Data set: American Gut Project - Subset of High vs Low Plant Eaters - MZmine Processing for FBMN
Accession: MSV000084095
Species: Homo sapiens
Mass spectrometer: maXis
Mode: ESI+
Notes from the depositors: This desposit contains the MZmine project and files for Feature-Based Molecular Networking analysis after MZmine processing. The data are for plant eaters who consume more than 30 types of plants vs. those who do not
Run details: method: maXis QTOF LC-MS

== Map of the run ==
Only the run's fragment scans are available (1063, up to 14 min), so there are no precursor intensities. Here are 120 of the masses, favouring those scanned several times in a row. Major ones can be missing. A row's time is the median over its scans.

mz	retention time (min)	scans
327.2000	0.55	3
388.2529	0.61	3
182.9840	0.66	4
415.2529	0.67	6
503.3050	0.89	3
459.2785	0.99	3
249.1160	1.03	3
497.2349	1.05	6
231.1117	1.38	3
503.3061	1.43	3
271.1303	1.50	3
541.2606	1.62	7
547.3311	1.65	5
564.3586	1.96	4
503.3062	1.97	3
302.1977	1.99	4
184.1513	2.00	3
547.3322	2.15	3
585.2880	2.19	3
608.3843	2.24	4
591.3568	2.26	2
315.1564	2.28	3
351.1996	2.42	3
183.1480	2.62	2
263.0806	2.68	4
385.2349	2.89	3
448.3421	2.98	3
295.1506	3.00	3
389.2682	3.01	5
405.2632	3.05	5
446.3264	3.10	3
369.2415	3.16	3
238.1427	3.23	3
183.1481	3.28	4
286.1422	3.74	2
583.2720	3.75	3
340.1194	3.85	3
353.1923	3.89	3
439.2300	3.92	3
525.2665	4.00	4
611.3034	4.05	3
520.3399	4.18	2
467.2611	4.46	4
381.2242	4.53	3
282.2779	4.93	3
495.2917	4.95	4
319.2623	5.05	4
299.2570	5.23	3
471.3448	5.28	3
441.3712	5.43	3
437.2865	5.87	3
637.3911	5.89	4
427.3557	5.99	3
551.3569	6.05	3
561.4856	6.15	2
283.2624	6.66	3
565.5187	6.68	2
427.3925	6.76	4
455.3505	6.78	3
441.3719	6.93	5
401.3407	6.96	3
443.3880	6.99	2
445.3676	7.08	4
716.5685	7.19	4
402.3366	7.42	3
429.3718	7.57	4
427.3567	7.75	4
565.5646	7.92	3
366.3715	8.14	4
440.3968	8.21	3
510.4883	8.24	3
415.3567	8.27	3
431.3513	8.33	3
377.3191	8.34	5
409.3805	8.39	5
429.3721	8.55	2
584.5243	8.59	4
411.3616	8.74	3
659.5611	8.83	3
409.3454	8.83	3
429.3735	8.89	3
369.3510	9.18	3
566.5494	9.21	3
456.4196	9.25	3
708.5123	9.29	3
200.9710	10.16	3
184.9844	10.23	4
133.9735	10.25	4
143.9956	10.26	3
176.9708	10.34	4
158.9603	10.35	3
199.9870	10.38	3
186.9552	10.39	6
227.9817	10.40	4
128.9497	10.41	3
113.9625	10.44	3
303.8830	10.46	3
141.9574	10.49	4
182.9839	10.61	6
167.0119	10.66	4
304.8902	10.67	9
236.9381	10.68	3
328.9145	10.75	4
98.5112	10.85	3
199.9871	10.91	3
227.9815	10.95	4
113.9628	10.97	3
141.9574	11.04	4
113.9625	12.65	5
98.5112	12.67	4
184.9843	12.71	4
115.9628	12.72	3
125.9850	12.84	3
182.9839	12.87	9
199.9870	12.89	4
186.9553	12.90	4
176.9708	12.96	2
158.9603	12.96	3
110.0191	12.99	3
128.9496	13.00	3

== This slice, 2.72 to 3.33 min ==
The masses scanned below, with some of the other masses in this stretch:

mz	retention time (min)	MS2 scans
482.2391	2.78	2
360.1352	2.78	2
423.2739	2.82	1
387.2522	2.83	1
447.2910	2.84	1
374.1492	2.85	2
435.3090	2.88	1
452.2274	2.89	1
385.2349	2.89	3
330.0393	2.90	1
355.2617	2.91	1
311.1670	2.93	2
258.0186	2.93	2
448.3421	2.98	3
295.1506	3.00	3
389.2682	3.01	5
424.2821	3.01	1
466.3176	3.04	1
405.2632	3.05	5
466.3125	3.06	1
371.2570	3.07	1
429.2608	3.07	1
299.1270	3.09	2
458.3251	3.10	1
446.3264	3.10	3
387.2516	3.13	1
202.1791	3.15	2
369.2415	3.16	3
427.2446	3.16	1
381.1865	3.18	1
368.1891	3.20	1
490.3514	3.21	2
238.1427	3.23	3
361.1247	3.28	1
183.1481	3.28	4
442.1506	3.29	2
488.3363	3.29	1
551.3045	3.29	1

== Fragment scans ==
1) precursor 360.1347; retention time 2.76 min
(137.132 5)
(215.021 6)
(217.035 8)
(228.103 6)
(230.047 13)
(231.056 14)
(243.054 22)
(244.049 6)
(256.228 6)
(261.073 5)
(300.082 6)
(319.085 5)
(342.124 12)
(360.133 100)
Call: Likely formula C18H18FN3O4 ([M+H]+, ion C18H19FN3O4+). Estimated probability 0.71.
Peaks: m/z 228.103 C11H15FNO3+; m/z 231.056 C12H8FN2O2+; m/z 342.124 C18H17FN3O3+ loss of H2O; m/z 360.133 C18H19FN3O4+ precursor
Possible structures for C18H18FN3O4 [M+H]+ (probability): O=CN1CCN(c2cc3c(cc2F)c(=O)c(C(=O)O)cn3C2CC2)CC1: 39%; not listed: 61%

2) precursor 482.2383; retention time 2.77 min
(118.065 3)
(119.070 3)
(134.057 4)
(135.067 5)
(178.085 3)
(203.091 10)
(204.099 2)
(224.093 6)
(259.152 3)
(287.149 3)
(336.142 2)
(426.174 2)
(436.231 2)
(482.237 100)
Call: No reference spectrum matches. Formula candidates: C25H40NO4S2+ 0.14. Precursor loses CH2O2 to 436.231, C4H8 to 426.174. Low-mass fragments fit 118.065 C8H8N+.

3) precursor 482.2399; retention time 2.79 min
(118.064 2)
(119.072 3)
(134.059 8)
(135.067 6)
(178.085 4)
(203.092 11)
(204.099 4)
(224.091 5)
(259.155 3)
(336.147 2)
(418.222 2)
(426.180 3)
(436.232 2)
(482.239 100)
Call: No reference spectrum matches. No formula scored well. Precursor loses CH2O2 to 436.232, CH2O2 + H2O to 418.222.

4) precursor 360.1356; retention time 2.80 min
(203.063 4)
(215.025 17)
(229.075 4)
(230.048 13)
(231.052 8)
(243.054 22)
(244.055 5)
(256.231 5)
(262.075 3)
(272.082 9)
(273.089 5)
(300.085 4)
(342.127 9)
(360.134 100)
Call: Likely formula C18H21N3O3S ([M+H]+, ion C18H22N3O3S+). This scan alone may not settle the call. Estimated probability 0.77.
Peaks: m/z 203.063 C11H11N2S+; m/z 215.025 C11H7N2OS+; m/z 229.075 C16H9N2+; m/z 272.082 C14H14N3OS+ loss of C4H8O2; m/z 342.127 C18H20N3O2S+ loss of H2O; m/z 360.134 C18H22N3O3S+ precursor

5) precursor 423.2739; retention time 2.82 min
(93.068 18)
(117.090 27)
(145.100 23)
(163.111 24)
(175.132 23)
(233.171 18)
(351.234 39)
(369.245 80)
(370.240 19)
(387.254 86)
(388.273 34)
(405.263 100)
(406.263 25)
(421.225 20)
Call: Ion formula C24H39O6+; adduct and structure open.

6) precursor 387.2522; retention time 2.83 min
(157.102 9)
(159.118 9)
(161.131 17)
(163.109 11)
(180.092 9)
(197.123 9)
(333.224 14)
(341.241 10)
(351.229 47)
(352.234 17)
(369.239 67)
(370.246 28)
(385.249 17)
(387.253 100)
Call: Likely formula C24H34O4 ([M+H]+, ion C24H35O4+). Estimated probability 0.77.
Peaks: m/z 161.131 C12H17+; m/z 163.109 C11H15O+; m/z 351.229 C24H31O2+ loss of 2 H2O; m/z 369.239 C24H33O3+ loss of H2O; m/z 387.253 C24H35O4+ precursor

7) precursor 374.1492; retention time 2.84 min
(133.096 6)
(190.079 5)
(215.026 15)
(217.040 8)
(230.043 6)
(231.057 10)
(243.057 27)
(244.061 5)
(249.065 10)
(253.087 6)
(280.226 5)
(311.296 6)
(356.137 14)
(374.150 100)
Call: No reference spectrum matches. Formula candidates: C19H21FN3O4+ 0.70. The first would be C19H20FN3O4 as [M+H]+. Under C19H21FN3O4+: assigned ions: 356.137 C19H19FN3O3+, 253.087 C13H14FO4+, 249.065 C12H10FN2O3+, 231.057 C12H8FN2O2+, 230.043 C12H8NO4+, 217.040 C11H6FN2O2+, 133.096 C5H13N2O2+. Precursor loses H2O to 356.137.

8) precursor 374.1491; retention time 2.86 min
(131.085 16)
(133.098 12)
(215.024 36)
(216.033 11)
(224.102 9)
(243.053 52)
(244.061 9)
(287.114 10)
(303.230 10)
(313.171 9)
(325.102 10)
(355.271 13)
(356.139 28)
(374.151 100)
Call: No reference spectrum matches. Formula candidates: C20H25NO4P+ 0.70; C19H21FN3O4+ 0.27. The first would be C20H24NO4P as [M+H]+. Under C20H25NO4P+: fragments: 356.139 C20H23NO3P+, 224.102 C8H19NO4P+, 131.085 C10H11+. Precursor loses H2O to 356.139.

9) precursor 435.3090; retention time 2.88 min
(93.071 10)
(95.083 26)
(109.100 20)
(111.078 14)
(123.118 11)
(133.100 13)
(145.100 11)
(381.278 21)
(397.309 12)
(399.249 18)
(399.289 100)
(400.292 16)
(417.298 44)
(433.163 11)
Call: Ion formula C26H43O5+; adduct and structure open. Estimated probability 0.92.
Peaks: m/z 109.100 C8H13+; m/z 133.100 C10H13+; m/z 145.100 C11H13+; m/z 381.278 C26H37O2+ loss of 3 H2O; m/z 399.289 C26H39O3+ loss of 2 H2O; m/z 417.298 C26H41O4+ loss of H2O

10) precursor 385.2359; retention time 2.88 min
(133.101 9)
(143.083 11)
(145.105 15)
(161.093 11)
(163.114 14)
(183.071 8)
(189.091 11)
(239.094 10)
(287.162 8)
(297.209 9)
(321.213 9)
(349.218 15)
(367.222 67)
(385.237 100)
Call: Ion formula probably C24H33O4+. Estimated probability 0.80.
Peaks: m/z 133.101 C10H13+; m/z 143.083 C11H11+; m/z 189.091 C12H13O2+; m/z 287.162 C18H23O3+ loss of C6H10O; m/z 367.222 C24H31O3+ loss of H2O; m/z 385.237 C24H33O4+ precursor

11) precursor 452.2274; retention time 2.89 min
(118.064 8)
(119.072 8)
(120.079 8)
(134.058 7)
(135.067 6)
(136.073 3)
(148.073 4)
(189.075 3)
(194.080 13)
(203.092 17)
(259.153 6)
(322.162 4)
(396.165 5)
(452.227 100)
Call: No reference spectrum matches. Formula candidates: C23H34NO8+ 0.51. Under C23H34NO8+: fragments: 396.165 C19H26NO8+, 322.162 C17H24NO5+, 259.153 C13H23O5+, 194.080 C10H12NO3+, 189.075 C8H13O5+, 134.058 C8H8NO+, 120.079 C8H10N+, 118.064 C8H8N+. Precursor loses C4H8 to 396.165.

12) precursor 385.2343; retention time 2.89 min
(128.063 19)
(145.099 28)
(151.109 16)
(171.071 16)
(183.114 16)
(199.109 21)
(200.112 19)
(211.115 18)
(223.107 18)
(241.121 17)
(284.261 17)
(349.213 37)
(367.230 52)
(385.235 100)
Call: Ion formula probably C24H33O4+. This scan alone may not settle the call.

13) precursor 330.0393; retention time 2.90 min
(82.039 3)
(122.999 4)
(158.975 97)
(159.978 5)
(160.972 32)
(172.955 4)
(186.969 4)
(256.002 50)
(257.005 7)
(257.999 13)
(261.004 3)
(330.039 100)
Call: Tentatively OCC1COC(Cn2cncn2)(c2ccc(Cl)cc2Cl)O1 (C13H13Cl2N3O3, [M+H]+). Estimated probability 0.70. Likely class: Benzene and substituted derivatives.
Peaks: m/z 122.999 C7H4Cl+; m/z 158.975 C7H5Cl2+; m/z 172.955 C7H3Cl2O+; m/z 186.969 C8H5Cl2O+; m/z 256.002 C10H8Cl2N3O+ loss of C3H6O2; m/z 330.039 C13H14Cl2N3O3+ precursor
Possible structures for C13H13Cl2N3O3 [M+H]+ (probability): OCC1COC(Cn2cncn2)(c2ccc(Cl)cc2Cl)O1: 70%; CCOC(=O)C(O)(Cn1cncn1)c1ccc(Cl)cc1Cl (in silico): 3%; not listed: 27%

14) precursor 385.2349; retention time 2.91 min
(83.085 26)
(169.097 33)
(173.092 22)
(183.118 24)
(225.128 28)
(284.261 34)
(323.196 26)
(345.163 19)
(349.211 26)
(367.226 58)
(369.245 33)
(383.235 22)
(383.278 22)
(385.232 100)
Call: Ion formula probably C24H33O4+.

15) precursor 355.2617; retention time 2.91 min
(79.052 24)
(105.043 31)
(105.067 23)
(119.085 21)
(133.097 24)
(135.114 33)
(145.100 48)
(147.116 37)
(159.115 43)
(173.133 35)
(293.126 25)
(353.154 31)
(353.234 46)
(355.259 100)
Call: Ion formula probably C24H35O2+. Some main peaks are unassigned, so the spectrum may be mixed.

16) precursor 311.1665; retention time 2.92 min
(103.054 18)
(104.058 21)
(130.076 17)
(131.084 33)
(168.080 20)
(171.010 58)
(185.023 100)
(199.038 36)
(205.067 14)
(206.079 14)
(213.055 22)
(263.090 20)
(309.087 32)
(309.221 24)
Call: Ion formula probably C17H27O3S+. Some main peaks are unassigned, so the spectrum may be mixed.

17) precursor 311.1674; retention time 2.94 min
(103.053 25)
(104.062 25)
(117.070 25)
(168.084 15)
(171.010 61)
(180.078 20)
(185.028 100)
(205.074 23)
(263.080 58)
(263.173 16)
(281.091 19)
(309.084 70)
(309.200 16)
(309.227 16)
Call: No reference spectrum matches. No formula scored well.

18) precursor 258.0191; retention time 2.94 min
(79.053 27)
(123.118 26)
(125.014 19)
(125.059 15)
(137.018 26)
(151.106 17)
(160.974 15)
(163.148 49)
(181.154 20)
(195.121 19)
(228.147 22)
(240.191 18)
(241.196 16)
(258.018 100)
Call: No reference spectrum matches. No formula scored well.

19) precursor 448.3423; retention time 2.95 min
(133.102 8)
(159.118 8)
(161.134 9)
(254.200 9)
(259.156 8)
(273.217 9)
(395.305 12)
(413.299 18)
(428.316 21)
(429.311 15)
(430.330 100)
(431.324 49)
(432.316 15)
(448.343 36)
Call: Ion formula probably C27H46NO4+. Estimated probability 0.79. Likely class: Steroids and steroid derivatives.
Peaks: m/z 273.217 C19H29O+; m/z 413.299 C27H41O3+ loss of H2O + NH3; m/z 430.330 C27H44NO3+ loss of H2O; m/z 448.343 C27H46NO4+ precursor

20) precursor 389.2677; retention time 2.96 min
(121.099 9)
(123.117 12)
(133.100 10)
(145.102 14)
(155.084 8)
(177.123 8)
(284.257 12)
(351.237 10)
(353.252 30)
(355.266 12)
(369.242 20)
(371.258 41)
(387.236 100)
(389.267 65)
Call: Ion formula probably C24H37O4+.

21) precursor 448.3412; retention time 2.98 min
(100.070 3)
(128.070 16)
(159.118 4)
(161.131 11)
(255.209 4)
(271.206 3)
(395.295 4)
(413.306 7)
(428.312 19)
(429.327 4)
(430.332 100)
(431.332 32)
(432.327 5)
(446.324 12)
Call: Ion formula C27H46NO4+; adduct and structure open. Estimated probability 1.00. Likely class: Steroids and steroid derivatives.
Peaks: m/z 128.070 C6H10NO2+; m/z 161.131 C12H17+; m/z 255.209 C19H27+; m/z 430.332 C27H44NO3+ loss of H2O

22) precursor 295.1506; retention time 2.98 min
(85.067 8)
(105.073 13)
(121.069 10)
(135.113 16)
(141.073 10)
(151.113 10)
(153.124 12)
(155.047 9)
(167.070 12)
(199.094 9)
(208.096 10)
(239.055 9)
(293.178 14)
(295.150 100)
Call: Ion formula probably C14H24NaO5+. This scan alone may not settle the call.

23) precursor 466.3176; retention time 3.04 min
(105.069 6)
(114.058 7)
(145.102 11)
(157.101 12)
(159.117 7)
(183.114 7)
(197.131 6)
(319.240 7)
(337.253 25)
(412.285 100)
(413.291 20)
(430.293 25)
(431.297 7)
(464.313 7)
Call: Likely glycocholic acid, CC(CCC(=O)NCC(=O)O)C1CCC2C3C(O)CC4CC(O)CCC4(C)C3CC(O)C12C (C26H43NO6, [M+H]+).

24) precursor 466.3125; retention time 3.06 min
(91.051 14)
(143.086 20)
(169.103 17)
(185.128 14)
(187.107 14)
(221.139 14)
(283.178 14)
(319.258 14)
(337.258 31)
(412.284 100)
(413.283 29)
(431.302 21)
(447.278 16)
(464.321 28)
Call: [M+H]+ of C26H43NO6; a weak lead is glycocholic acid, CC(CCC(=O)NCC(=O)O)C1CCC2C3C(O)CC4CC(O)CCC4(C)C3CC(O)C12C or something close to it. Estimated probability 0.56.
Peaks: m/z 319.258 C21H35O2+; m/z 337.258 C17H37O6+; m/z 412.284 C26H38NO3+ loss of 3 H2O; m/z 413.283 C23H41O6+ loss of C3H3N

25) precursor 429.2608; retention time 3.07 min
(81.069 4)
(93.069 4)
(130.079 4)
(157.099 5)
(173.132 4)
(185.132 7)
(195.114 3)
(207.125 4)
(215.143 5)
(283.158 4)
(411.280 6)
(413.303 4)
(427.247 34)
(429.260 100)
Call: Ion formula probably C24H38NaO5+. This scan alone may not settle the call.

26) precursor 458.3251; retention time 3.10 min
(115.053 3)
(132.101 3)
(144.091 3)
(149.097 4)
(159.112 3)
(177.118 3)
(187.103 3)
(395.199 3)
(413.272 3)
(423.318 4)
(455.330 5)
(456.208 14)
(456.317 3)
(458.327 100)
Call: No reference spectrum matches. No formula scored well. Low-mass fragments fit 115.053 C9H7+.

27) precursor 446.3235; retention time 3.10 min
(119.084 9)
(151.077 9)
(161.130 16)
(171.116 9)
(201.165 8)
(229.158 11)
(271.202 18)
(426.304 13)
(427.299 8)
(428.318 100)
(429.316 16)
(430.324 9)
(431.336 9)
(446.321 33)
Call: Ion formula probably C27H44NO4+. This scan alone may not settle the call.

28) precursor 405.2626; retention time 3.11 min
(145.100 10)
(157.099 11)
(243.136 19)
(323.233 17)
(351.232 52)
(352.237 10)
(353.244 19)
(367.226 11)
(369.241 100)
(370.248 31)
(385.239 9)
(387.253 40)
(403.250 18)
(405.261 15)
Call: Tentative: 3a-7,12-diketo-cholanic-acid (C24H36O5, [M+H]+), CC(CCC(=O)O)C1CCC2C3C(=O)CC4CC(O)CCC4(C)C3CC(=O)C12C, or a close isomer. Alternative with the same formula: CC(CCC(=O)O)C1CCC2C3C(=O)C(=O)C4CC(O)CCC4(C)C3CCC12C.
Peaks: m/z 243.136 C16H19O2+; m/z 323.233 C23H31O+; m/z 351.232 C24H31O2+ loss of 3 H2O; m/z 369.241 C24H33O3+ loss of 2 H2O; m/z 387.253 C24H35O4+ loss of H2O; m/z 405.261 C24H37O5+ precursor

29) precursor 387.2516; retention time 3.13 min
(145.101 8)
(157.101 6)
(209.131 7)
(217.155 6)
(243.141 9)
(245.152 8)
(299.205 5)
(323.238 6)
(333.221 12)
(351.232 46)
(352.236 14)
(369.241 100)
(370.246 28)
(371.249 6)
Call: Comes out with scan 28, and together they fit one molecule, C24H36O5, as [M+H]+ there and [M+H-H2O]+ here. That would make the ion C24H35O4+.
Peaks: m/z 145.101 C11H13+; m/z 157.101 C12H13+; m/z 209.131 C16H17+; m/z 217.155 C15H21O+; m/z 245.152 C16H21O2+; m/z 333.221 C24H29O+ loss of 3 H2O; m/z 351.232 C24H31O2+ loss of 2 H2O; m/z 369.241 C24H33O3+ loss of H2O

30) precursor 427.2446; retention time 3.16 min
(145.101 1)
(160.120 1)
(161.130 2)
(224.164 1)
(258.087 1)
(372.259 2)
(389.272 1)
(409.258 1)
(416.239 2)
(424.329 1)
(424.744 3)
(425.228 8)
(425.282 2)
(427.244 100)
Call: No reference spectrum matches. No formula scored well. Precursor loses C8H13NO5 to 224.164. Low-mass fragments fit 145.101 C11H13+.

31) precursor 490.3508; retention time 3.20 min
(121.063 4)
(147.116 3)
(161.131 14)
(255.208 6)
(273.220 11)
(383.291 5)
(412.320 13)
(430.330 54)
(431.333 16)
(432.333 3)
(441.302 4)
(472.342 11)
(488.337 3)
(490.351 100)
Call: Ion formula C29H48NO5+; adduct and structure open. Estimated probability 1.00.
Peaks: m/z 121.063 C8H9O+; m/z 147.116 C11H15+; m/z 161.131 C12H17+; m/z 255.208 C19H27+; m/z 273.220 C19H29O+; m/z 383.291 C26H39O2+; m/z 412.320 C27H42NO2+ loss of C2H6O3; m/z 430.330 C27H44NO3+ loss of C2H4O2; m/z 472.342 C29H46NO4+ loss of H2O; m/z 490.351 C29H48NO5+ precursor

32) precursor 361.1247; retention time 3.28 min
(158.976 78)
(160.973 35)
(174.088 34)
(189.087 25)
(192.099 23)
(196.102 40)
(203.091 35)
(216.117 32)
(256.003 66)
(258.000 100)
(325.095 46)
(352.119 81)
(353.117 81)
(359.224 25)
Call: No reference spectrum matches. No formula scored well.

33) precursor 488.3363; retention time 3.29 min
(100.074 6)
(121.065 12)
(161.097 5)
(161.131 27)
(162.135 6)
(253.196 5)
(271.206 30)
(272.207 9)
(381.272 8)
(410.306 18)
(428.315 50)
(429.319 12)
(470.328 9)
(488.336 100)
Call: Likely formula C29H45NO5 ([M+H]+, ion C29H46NO5+). Estimated probability 0.94. Likely class: Steroids and steroid derivatives.
Peaks: m/z 100.074 C5H10NO+; m/z 121.065 C8H9O+; m/z 161.131 C12H17+; m/z 271.206 C19H27O+; m/z 428.315 C27H42NO3+ loss of C2H4O2; m/z 488.336 C29H46NO5+ precursor

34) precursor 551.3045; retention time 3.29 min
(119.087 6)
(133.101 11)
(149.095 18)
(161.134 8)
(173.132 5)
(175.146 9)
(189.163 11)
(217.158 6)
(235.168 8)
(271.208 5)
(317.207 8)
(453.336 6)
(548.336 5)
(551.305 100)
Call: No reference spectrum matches. No formula scored well. Low-mass fragments fit 133.101 C10H13+.

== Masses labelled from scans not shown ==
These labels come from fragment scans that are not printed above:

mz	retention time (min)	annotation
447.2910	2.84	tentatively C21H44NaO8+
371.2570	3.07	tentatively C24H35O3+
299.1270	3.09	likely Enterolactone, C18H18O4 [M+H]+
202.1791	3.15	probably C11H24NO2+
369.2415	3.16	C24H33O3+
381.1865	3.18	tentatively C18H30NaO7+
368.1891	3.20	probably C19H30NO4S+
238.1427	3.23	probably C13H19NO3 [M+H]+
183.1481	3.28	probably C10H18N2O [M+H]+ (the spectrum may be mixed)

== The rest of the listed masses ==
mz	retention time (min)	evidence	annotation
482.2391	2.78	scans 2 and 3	unknown
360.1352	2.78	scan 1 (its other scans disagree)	probably C18H18FN3O4 [M+H]+
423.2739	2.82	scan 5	probably C24H39O6+
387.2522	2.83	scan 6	probably C24H34O4 [M+H]+
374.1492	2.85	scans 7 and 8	unknown
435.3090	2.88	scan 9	C26H43O5+
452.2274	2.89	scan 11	unknown
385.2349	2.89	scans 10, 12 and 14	tentatively C24H33O4+
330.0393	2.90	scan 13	tentatively OCC1COC(Cn2cncn2)(c2ccc(Cl)cc2Cl)O1, C13H13Cl2N3O3 [M+H]+
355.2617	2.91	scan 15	tentatively C24H35O2+ (the spectrum may be mixed)
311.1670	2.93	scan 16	tentatively C17H27O3S+ (the spectrum may be mixed)
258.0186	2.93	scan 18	unknown
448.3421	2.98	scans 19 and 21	tentatively C27H46NO4+
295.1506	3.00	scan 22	tentatively C14H24NaO5+
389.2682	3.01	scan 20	tentatively C24H37O4+
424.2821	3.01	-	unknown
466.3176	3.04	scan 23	likely glycocholic acid, C26H43NO6 [M+H]+
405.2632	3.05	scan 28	tentatively 3a-7,12-diketo-cholanic-acid or an isomer, C24H36O5 [M+H]+
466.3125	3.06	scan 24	tentatively glycocholic acid or an isomer, C26H43NO6 [M+H]+
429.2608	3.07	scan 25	tentatively C24H38NaO5+
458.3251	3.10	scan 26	unknown
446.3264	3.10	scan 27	tentatively C27H44NO4+
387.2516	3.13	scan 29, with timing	probably [M+H-H2O]+ of the molecule that gives 405.2632 (tentatively 3a-7,12-diketo-cholanic-acid or an isomer)
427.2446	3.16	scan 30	unknown
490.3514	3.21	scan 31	C29H48NO5+
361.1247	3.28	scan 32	unknown
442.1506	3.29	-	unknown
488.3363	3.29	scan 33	probably C29H45NO5 [M+H]+
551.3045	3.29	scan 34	unknown

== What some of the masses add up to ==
- At 3.05 min, 2 masses probably come from one molecule, tentatively 3a-7,12-diketo-cholanic-acid or an isomer (C24H36O5): 405.2632 [M+H]+ and 387.2516 [M+H-H2O]+.